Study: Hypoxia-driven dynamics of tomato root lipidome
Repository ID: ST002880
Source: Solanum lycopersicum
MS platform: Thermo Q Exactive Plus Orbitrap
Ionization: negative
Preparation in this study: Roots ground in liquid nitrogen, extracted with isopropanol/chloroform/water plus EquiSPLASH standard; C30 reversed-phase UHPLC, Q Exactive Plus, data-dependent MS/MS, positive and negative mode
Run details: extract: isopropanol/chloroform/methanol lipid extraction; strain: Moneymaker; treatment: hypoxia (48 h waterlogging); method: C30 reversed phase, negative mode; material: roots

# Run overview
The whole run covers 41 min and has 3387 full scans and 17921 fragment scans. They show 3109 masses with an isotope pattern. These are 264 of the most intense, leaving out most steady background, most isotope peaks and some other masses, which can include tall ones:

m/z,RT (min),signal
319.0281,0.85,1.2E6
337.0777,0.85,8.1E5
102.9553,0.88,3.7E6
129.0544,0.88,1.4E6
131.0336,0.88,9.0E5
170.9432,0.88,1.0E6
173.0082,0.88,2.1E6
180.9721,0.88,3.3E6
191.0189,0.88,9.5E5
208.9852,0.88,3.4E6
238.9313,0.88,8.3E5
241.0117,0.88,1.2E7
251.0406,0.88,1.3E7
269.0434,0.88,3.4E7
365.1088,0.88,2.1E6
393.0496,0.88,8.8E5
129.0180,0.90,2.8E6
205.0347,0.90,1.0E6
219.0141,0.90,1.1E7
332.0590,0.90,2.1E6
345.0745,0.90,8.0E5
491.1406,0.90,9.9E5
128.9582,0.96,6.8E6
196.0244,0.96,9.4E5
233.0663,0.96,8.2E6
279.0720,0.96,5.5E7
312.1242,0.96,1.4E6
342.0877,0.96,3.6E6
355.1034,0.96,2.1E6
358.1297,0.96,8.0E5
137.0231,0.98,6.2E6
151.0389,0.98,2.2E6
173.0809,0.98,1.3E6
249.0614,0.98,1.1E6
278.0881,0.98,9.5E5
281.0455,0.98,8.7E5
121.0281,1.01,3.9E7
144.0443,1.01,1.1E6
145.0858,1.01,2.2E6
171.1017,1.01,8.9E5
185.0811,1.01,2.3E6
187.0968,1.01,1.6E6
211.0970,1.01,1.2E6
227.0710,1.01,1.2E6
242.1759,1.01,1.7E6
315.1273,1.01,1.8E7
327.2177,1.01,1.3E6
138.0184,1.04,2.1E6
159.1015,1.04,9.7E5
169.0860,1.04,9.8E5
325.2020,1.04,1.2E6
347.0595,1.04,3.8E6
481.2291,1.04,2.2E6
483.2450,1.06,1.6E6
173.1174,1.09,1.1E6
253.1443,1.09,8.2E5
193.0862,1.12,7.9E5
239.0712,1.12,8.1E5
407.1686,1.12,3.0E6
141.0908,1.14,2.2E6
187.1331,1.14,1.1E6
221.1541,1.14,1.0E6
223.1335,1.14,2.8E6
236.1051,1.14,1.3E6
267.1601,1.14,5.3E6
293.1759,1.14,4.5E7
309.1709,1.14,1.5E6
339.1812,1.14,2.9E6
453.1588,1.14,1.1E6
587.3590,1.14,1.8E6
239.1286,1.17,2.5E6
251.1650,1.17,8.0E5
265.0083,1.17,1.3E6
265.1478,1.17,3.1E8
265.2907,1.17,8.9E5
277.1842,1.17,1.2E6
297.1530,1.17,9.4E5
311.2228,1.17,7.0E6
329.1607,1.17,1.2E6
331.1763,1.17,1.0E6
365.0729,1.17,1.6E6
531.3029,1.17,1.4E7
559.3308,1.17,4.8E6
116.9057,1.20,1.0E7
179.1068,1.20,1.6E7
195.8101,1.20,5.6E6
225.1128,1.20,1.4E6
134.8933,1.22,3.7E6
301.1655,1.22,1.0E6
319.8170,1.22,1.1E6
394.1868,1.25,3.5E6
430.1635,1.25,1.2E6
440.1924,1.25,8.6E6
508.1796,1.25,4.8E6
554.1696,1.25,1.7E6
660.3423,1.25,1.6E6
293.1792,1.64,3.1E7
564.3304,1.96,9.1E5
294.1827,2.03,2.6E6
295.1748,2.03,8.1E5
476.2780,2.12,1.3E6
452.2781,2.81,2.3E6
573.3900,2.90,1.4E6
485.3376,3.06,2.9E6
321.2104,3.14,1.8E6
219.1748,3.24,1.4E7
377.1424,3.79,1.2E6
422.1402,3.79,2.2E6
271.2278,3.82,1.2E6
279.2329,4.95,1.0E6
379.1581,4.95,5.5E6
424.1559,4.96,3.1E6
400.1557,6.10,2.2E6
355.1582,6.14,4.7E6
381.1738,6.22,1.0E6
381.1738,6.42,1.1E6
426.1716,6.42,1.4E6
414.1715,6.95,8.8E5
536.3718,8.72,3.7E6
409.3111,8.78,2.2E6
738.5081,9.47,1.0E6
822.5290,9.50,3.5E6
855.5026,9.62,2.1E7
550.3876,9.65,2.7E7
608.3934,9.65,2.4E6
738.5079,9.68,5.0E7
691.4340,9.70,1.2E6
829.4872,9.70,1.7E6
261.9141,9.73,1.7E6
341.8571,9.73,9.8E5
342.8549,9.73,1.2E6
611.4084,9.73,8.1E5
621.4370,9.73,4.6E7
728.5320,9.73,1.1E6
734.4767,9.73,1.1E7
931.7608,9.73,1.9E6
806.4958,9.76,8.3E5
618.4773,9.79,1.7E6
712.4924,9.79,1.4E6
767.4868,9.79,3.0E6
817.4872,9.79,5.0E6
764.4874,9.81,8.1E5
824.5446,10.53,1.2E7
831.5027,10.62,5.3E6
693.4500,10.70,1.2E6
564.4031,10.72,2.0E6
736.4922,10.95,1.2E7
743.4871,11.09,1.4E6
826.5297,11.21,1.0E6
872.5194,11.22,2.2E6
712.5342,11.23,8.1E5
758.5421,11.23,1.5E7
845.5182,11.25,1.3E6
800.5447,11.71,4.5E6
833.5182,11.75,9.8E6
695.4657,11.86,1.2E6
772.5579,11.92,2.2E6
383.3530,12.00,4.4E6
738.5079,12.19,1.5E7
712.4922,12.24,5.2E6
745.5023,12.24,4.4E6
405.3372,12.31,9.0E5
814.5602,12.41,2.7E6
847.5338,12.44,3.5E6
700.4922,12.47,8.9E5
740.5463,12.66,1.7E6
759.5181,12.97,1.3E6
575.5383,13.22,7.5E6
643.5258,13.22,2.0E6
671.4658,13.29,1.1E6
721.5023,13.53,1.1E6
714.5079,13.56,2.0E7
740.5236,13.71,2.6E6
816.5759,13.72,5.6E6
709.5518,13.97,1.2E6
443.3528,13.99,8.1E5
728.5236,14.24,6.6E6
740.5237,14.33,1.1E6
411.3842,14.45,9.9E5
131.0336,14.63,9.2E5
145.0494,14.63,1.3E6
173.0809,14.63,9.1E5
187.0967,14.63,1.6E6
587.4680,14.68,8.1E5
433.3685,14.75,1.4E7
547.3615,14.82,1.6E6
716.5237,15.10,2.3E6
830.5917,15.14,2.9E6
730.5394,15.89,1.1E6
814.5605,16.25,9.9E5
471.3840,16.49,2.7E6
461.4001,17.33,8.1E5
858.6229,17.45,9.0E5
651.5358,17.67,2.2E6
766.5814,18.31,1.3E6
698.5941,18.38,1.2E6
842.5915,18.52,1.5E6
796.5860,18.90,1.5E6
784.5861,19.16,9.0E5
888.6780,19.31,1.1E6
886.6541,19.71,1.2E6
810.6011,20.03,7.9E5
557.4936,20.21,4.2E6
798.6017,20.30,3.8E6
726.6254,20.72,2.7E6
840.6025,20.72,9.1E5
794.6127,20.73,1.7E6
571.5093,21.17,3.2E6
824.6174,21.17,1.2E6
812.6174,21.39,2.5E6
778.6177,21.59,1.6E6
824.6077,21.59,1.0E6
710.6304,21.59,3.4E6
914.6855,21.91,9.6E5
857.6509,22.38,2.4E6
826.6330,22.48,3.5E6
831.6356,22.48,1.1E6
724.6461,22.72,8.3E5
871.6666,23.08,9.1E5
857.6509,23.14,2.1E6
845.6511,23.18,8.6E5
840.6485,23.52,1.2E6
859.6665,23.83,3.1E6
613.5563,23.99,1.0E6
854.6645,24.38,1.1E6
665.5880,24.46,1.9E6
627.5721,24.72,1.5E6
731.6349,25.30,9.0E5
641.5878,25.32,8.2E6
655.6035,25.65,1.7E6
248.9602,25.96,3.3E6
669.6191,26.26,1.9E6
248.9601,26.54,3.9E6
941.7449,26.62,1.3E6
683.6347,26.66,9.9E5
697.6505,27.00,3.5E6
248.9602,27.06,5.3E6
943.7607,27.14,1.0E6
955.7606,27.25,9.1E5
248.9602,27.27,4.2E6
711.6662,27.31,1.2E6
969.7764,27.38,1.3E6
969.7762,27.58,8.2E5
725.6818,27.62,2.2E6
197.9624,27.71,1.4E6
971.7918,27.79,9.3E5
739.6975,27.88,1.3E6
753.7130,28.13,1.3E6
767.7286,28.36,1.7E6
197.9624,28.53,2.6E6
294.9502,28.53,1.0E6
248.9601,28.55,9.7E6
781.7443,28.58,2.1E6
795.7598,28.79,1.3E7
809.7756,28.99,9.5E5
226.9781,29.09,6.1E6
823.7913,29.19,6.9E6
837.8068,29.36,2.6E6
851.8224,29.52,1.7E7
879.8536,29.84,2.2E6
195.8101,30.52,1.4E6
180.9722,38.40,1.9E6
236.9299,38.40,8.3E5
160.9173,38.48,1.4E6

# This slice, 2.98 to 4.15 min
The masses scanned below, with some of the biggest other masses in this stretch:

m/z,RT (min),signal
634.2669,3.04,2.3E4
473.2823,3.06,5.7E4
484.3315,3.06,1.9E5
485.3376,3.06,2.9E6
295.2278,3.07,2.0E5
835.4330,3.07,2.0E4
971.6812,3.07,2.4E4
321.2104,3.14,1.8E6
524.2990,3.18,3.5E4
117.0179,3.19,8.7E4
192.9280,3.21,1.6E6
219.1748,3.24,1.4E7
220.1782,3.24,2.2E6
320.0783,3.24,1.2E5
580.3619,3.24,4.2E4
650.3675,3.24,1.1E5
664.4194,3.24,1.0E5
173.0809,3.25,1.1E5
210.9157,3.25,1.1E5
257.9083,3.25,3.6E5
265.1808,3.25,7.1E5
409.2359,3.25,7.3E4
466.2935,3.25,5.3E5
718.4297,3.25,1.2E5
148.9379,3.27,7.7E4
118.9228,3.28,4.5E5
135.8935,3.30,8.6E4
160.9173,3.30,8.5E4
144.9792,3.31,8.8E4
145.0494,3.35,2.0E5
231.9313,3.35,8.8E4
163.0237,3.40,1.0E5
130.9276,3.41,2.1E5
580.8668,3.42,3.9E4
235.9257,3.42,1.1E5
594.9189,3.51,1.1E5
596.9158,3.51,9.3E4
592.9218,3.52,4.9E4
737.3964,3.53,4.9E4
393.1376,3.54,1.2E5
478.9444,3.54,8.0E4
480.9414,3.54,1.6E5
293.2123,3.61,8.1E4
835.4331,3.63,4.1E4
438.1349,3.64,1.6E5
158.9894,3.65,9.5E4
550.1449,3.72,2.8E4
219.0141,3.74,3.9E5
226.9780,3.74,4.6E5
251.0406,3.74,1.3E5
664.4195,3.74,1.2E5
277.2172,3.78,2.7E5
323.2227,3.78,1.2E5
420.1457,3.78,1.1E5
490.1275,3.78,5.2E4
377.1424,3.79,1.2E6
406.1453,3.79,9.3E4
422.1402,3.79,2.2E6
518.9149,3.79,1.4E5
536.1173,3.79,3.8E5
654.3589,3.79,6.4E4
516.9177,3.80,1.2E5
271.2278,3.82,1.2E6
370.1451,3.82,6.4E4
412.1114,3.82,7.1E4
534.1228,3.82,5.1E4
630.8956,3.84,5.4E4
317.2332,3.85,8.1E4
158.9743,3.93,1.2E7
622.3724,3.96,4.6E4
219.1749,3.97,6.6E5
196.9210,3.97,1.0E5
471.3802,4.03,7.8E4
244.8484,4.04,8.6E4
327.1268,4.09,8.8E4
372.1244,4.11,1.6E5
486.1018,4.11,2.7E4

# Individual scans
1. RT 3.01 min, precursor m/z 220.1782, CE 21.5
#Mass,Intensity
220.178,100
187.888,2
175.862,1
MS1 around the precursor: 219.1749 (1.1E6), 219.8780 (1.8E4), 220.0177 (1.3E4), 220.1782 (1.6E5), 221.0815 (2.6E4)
Reads as inorganic or metal-containing ion. A better scan would help confirm this. Estimated probability 0.78.

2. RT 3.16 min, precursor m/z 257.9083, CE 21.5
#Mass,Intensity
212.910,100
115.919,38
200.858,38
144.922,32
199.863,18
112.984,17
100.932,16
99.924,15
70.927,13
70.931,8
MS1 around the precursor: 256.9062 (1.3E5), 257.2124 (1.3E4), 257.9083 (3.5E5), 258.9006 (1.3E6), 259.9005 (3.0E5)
Reads as inorganic or metal-containing ion. Estimated probability 0.80.

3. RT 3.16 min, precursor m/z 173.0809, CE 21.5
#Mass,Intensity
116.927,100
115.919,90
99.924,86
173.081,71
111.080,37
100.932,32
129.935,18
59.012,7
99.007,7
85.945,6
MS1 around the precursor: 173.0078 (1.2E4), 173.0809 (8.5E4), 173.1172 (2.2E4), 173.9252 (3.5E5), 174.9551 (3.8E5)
Reads as inorganic or metal-containing ion. Estimated probability 0.80.

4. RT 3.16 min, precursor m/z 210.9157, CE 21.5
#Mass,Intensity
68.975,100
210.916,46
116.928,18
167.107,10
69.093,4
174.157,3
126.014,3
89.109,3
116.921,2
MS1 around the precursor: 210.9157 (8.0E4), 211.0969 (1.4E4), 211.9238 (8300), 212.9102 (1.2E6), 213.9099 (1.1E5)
Reads as inorganic or metal-containing ion. Estimated probability 0.80.

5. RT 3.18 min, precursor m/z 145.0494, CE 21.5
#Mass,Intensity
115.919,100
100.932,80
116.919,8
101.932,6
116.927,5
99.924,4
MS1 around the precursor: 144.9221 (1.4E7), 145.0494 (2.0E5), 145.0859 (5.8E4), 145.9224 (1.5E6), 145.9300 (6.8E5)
Reads as inorganic or metal-containing ion. Estimated probability 0.80. The spectrum may be mixed.

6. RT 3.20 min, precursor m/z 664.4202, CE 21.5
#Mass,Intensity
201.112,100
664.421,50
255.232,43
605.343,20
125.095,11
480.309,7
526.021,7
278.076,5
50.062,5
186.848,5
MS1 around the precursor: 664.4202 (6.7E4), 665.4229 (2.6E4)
Tentatively the lipid PC 25:1;O2 (C33H64NO10P, [M-H]-). Estimated probability 0.56.
Assigned peaks: 664.421: precursor; 480.309: C23H47NO7P-; 255.232: C16H31O2-; 201.112: C10H17O4-

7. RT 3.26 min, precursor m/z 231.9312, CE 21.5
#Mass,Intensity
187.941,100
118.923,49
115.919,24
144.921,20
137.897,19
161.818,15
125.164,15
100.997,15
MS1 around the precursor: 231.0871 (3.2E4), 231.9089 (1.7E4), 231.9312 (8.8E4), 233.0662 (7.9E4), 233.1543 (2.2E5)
Reads as inorganic or metal-containing ion. Estimated probability 0.65.

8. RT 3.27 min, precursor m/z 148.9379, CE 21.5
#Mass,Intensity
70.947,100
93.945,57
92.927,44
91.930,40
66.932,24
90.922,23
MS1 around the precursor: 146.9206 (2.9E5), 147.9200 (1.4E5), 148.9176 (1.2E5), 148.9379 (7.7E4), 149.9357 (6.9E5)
Reads as inorganic or metal-containing ion. Estimated probability 0.80. The spectrum may be mixed.

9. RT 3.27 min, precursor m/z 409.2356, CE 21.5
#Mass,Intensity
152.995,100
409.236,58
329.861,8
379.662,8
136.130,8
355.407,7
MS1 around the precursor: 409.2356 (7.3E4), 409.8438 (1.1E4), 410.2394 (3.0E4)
Tentatively the lipid LPA 16:0 (C19H39O7P, [M-H]-). Estimated probability 0.62.
Assigned peaks: 409.236: precursor; 152.995: C3H6O5P-

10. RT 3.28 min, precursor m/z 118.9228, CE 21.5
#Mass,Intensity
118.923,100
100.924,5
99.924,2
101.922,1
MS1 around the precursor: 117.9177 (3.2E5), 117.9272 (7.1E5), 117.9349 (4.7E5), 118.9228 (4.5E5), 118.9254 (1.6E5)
Reads as inorganic or metal-containing ion. Estimated probability 0.80.

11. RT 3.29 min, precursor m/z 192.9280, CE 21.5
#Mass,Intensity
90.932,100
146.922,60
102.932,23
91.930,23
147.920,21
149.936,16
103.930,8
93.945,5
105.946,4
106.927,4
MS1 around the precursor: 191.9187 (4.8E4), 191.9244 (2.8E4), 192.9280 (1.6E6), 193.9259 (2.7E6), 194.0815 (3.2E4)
Reads as inorganic or metal-containing ion. Estimated probability 0.80.

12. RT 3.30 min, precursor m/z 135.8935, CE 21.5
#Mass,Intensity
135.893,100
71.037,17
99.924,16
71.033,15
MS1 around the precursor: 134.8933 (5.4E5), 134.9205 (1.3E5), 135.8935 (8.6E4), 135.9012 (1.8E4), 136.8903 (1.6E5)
Reads as inorganic or metal-containing ion. A better scan would help confirm this. Estimated probability 0.78.

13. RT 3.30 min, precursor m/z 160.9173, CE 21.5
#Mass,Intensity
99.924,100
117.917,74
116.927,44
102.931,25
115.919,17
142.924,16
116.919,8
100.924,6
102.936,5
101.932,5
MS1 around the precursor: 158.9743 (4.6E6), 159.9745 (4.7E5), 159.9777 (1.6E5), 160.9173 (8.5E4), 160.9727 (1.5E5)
Reads as inorganic or metal-containing ion. Estimated probability 0.80. The spectrum may be mixed.

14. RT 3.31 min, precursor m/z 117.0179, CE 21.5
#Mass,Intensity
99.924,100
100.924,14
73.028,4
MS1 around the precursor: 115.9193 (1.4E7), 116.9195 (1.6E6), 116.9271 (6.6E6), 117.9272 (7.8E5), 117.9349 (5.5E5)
Reads as inorganic or metal-containing ion. Estimated probability 0.80. The spectrum may be mixed.

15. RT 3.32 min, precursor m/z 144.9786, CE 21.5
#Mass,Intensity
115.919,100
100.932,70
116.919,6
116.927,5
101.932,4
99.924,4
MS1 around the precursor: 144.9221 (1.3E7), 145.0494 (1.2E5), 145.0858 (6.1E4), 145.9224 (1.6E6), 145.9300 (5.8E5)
Reads as inorganic or metal-containing ion. Estimated probability 0.80. The spectrum may be mixed.

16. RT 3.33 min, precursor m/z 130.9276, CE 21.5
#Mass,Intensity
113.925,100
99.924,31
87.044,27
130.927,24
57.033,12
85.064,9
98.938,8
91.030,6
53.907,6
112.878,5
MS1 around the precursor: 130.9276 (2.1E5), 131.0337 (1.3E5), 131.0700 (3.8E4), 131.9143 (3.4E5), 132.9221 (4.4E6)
Reads as inorganic or metal-containing ion. Estimated probability 0.80.

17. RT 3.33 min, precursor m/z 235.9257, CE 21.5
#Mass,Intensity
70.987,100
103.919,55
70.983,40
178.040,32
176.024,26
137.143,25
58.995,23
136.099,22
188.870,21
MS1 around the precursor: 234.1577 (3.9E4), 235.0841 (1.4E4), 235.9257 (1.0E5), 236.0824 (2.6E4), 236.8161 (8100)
Reads as inorganic or metal-containing ion. A better scan would help confirm this. Estimated probability 0.78.

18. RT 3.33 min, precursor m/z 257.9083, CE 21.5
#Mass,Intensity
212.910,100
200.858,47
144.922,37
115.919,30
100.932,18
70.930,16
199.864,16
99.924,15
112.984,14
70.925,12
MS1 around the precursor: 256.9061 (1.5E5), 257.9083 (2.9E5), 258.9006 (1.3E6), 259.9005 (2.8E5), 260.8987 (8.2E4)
Reads as inorganic or metal-containing ion. Estimated probability 0.80.

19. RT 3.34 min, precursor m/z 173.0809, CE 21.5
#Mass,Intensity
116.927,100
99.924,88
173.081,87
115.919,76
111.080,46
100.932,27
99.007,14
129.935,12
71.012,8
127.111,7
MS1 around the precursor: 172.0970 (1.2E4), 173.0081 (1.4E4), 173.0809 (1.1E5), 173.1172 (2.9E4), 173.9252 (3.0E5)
Reads as inorganic or metal-containing ion. Estimated probability 0.80.

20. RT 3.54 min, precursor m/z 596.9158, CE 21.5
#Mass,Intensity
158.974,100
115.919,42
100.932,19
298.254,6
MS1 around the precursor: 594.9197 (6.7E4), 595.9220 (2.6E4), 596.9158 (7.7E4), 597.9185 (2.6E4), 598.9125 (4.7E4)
Reads as inorganic or metal-containing ion. Estimated probability 0.65.

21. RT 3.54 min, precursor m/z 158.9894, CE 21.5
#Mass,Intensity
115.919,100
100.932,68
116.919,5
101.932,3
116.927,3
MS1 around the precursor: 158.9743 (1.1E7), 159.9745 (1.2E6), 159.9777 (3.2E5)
Reads as inorganic or metal-containing ion. Estimated probability 0.80. The spectrum may be mixed.

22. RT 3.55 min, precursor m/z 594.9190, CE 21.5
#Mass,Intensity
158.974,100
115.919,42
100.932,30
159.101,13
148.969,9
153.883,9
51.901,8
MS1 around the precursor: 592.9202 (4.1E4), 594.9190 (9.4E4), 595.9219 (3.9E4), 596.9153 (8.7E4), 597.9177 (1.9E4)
Reads as inorganic or metal-containing ion. Estimated probability 0.80.

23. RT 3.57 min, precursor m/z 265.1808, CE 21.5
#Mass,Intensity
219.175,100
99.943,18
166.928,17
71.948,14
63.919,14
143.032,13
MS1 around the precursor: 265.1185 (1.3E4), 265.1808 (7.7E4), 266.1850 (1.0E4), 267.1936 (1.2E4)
Composition C16H25O3-; not identified further. Estimated probability 0.96.
Assigned peaks: 219.175: C15H23O-

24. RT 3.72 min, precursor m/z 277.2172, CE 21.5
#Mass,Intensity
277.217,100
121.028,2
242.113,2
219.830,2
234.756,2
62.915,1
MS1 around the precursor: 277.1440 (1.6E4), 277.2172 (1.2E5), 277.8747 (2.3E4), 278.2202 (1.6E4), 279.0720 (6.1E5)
Ion formula probably C18H29O2-. Another ion of the same compound would help confirm this.

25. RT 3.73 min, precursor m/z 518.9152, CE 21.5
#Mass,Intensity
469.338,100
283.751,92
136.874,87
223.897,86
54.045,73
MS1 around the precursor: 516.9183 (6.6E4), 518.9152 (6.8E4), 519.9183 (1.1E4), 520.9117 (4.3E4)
Reads as inorganic or metal-containing ion. Estimated probability 0.65.

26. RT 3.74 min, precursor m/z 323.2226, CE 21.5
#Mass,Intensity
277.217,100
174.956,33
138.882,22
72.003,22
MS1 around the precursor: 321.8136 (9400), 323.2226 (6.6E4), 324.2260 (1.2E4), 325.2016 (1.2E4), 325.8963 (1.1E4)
Composition C19H31O4-; not identified further. Estimated probability 0.98.
Assigned peaks: 277.217: C18H29O2-

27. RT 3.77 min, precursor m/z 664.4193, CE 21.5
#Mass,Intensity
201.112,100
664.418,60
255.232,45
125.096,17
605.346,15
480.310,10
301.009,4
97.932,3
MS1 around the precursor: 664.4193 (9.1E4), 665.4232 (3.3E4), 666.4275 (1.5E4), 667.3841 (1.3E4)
Tentatively the lipid PC 25:1;O2 (C33H64NO10P, [M-H]-). Estimated probability 0.57.
Assigned peaks: 664.418: precursor; 605.346: C30H54O10P-; 480.310: C23H47NO7P-; 255.232: C16H31O2-; 201.112: C10H17O4-

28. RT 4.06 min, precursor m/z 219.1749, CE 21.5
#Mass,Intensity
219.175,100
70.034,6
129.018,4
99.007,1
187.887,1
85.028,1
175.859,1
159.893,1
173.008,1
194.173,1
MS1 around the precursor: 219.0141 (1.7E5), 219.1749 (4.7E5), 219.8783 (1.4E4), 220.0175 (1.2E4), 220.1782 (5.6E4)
Ion formula probably C15H23O-. A better scan would help confirm this.

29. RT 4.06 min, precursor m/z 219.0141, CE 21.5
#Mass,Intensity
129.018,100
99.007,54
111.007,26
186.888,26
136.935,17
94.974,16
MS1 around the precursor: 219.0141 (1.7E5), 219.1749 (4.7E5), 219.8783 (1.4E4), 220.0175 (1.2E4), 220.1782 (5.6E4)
Ion formula probably C7H7O8-. A better scan would help confirm this. The spectrum may be mixed.

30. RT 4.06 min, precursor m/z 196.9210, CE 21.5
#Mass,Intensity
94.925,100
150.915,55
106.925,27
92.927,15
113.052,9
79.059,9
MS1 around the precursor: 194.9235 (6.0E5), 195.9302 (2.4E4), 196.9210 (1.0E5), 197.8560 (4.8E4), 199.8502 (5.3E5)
Reads as inorganic or metal-containing ion. A better scan would help confirm this. Estimated probability 0.78.

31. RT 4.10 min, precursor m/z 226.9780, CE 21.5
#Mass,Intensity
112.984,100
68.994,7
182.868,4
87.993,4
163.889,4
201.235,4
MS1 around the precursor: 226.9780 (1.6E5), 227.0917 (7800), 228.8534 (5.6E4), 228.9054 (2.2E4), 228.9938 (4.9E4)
Reads as inorganic or metal-containing ion. Estimated probability 0.65.

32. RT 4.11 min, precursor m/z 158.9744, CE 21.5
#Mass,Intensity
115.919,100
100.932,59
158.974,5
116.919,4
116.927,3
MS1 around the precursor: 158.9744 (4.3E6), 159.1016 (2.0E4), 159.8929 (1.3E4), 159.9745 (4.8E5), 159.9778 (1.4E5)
Reads as inorganic or metal-containing ion. Estimated probability 0.80.

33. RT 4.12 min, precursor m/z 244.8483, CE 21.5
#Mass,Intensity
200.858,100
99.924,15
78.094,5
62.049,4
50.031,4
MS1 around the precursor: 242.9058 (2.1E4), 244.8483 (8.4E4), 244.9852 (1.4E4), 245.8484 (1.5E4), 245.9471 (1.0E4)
Reads as inorganic or metal-containing ion. Estimated probability 0.65.

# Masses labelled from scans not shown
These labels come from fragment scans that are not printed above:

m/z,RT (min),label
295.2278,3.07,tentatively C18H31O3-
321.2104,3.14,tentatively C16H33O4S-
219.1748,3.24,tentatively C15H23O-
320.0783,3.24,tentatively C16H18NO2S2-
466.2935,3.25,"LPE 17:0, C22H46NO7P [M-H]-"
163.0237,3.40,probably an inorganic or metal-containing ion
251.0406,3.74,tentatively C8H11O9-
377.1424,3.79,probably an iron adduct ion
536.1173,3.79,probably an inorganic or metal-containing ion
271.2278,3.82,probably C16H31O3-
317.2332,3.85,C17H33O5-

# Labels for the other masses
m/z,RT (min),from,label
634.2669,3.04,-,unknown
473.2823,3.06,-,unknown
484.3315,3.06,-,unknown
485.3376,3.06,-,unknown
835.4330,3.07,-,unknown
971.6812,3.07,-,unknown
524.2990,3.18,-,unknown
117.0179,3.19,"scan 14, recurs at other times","probably an inorganic or metal-containing ion (perhaps background, or a peak's tail)"
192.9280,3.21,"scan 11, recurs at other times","probably an inorganic or metal-containing ion (perhaps background, or a peak's tail)"
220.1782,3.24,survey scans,probably an isotope peak of 219.1748
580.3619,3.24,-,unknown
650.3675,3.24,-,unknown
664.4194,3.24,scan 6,"tentatively PC 25:1;O2, C33H64NO10P [M-H]-"
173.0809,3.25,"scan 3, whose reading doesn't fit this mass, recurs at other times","unknown (perhaps background, or a peak's tail)"
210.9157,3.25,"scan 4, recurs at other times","probably an inorganic or metal-containing ion (perhaps background, or a peak's tail)"
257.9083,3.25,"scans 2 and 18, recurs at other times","probably an inorganic or metal-containing ion (perhaps background, or a peak's tail)"
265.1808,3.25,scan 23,C16H25O3-
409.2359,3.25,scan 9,"tentatively LPA 16:0, C19H39O7P [M-H]-"
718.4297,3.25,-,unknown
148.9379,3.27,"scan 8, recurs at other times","probably an inorganic or metal-containing ion (perhaps background, or a peak's tail)"
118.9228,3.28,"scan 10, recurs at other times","probably an inorganic or metal-containing ion (perhaps background, or a peak's tail)"
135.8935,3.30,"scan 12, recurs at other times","probably an inorganic or metal-containing ion (perhaps background, or a peak's tail)"
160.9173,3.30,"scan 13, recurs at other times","probably an inorganic or metal-containing ion (perhaps background, or a peak's tail)"
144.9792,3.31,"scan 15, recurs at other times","probably an inorganic or metal-containing ion (perhaps background, or a peak's tail)"
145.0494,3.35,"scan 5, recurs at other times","probably an inorganic or metal-containing ion (perhaps background, or a peak's tail)"
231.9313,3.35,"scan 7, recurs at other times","probably an inorganic or metal-containing ion (perhaps background, or a peak's tail)"
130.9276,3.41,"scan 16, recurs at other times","probably an inorganic or metal-containing ion (perhaps background, or a peak's tail)"
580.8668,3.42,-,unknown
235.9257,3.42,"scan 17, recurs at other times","probably an inorganic or metal-containing ion (perhaps background, or a peak's tail)"
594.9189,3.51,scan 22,probably an inorganic or metal-containing ion
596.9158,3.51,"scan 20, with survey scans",probably an isotope peak of 594.9189
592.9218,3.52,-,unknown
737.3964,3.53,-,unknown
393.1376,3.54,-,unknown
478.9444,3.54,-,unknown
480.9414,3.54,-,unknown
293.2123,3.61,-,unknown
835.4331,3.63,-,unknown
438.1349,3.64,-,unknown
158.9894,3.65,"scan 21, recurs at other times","probably an inorganic or metal-containing ion (perhaps background, or a peak's tail)"
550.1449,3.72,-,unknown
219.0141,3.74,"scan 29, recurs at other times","tentatively C7H7O8- (the spectrum may be mixed) (perhaps background, or a peak's tail)"
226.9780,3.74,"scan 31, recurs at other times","probably an inorganic or metal-containing ion (perhaps background, or a peak's tail)"
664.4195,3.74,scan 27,"tentatively PC 25:1;O2, C33H64NO10P [M-H]-"
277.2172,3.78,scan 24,tentatively C18H29O2-
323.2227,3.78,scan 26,C19H31O4-
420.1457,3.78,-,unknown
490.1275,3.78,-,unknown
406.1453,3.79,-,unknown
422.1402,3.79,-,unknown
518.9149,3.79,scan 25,probably an inorganic or metal-containing ion
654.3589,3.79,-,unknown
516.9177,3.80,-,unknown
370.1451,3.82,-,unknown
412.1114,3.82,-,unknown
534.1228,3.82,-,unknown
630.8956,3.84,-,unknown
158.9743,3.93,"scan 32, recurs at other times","probably an inorganic or metal-containing ion (perhaps background, or a peak's tail)"
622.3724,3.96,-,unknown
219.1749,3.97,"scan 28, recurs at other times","tentatively C15H23O- (perhaps background, or a peak's tail)"
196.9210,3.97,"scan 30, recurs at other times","probably an inorganic or metal-containing ion (perhaps background, or a peak's tail)"
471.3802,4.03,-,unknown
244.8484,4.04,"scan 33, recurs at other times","probably an inorganic or metal-containing ion (perhaps background, or a peak's tail)"
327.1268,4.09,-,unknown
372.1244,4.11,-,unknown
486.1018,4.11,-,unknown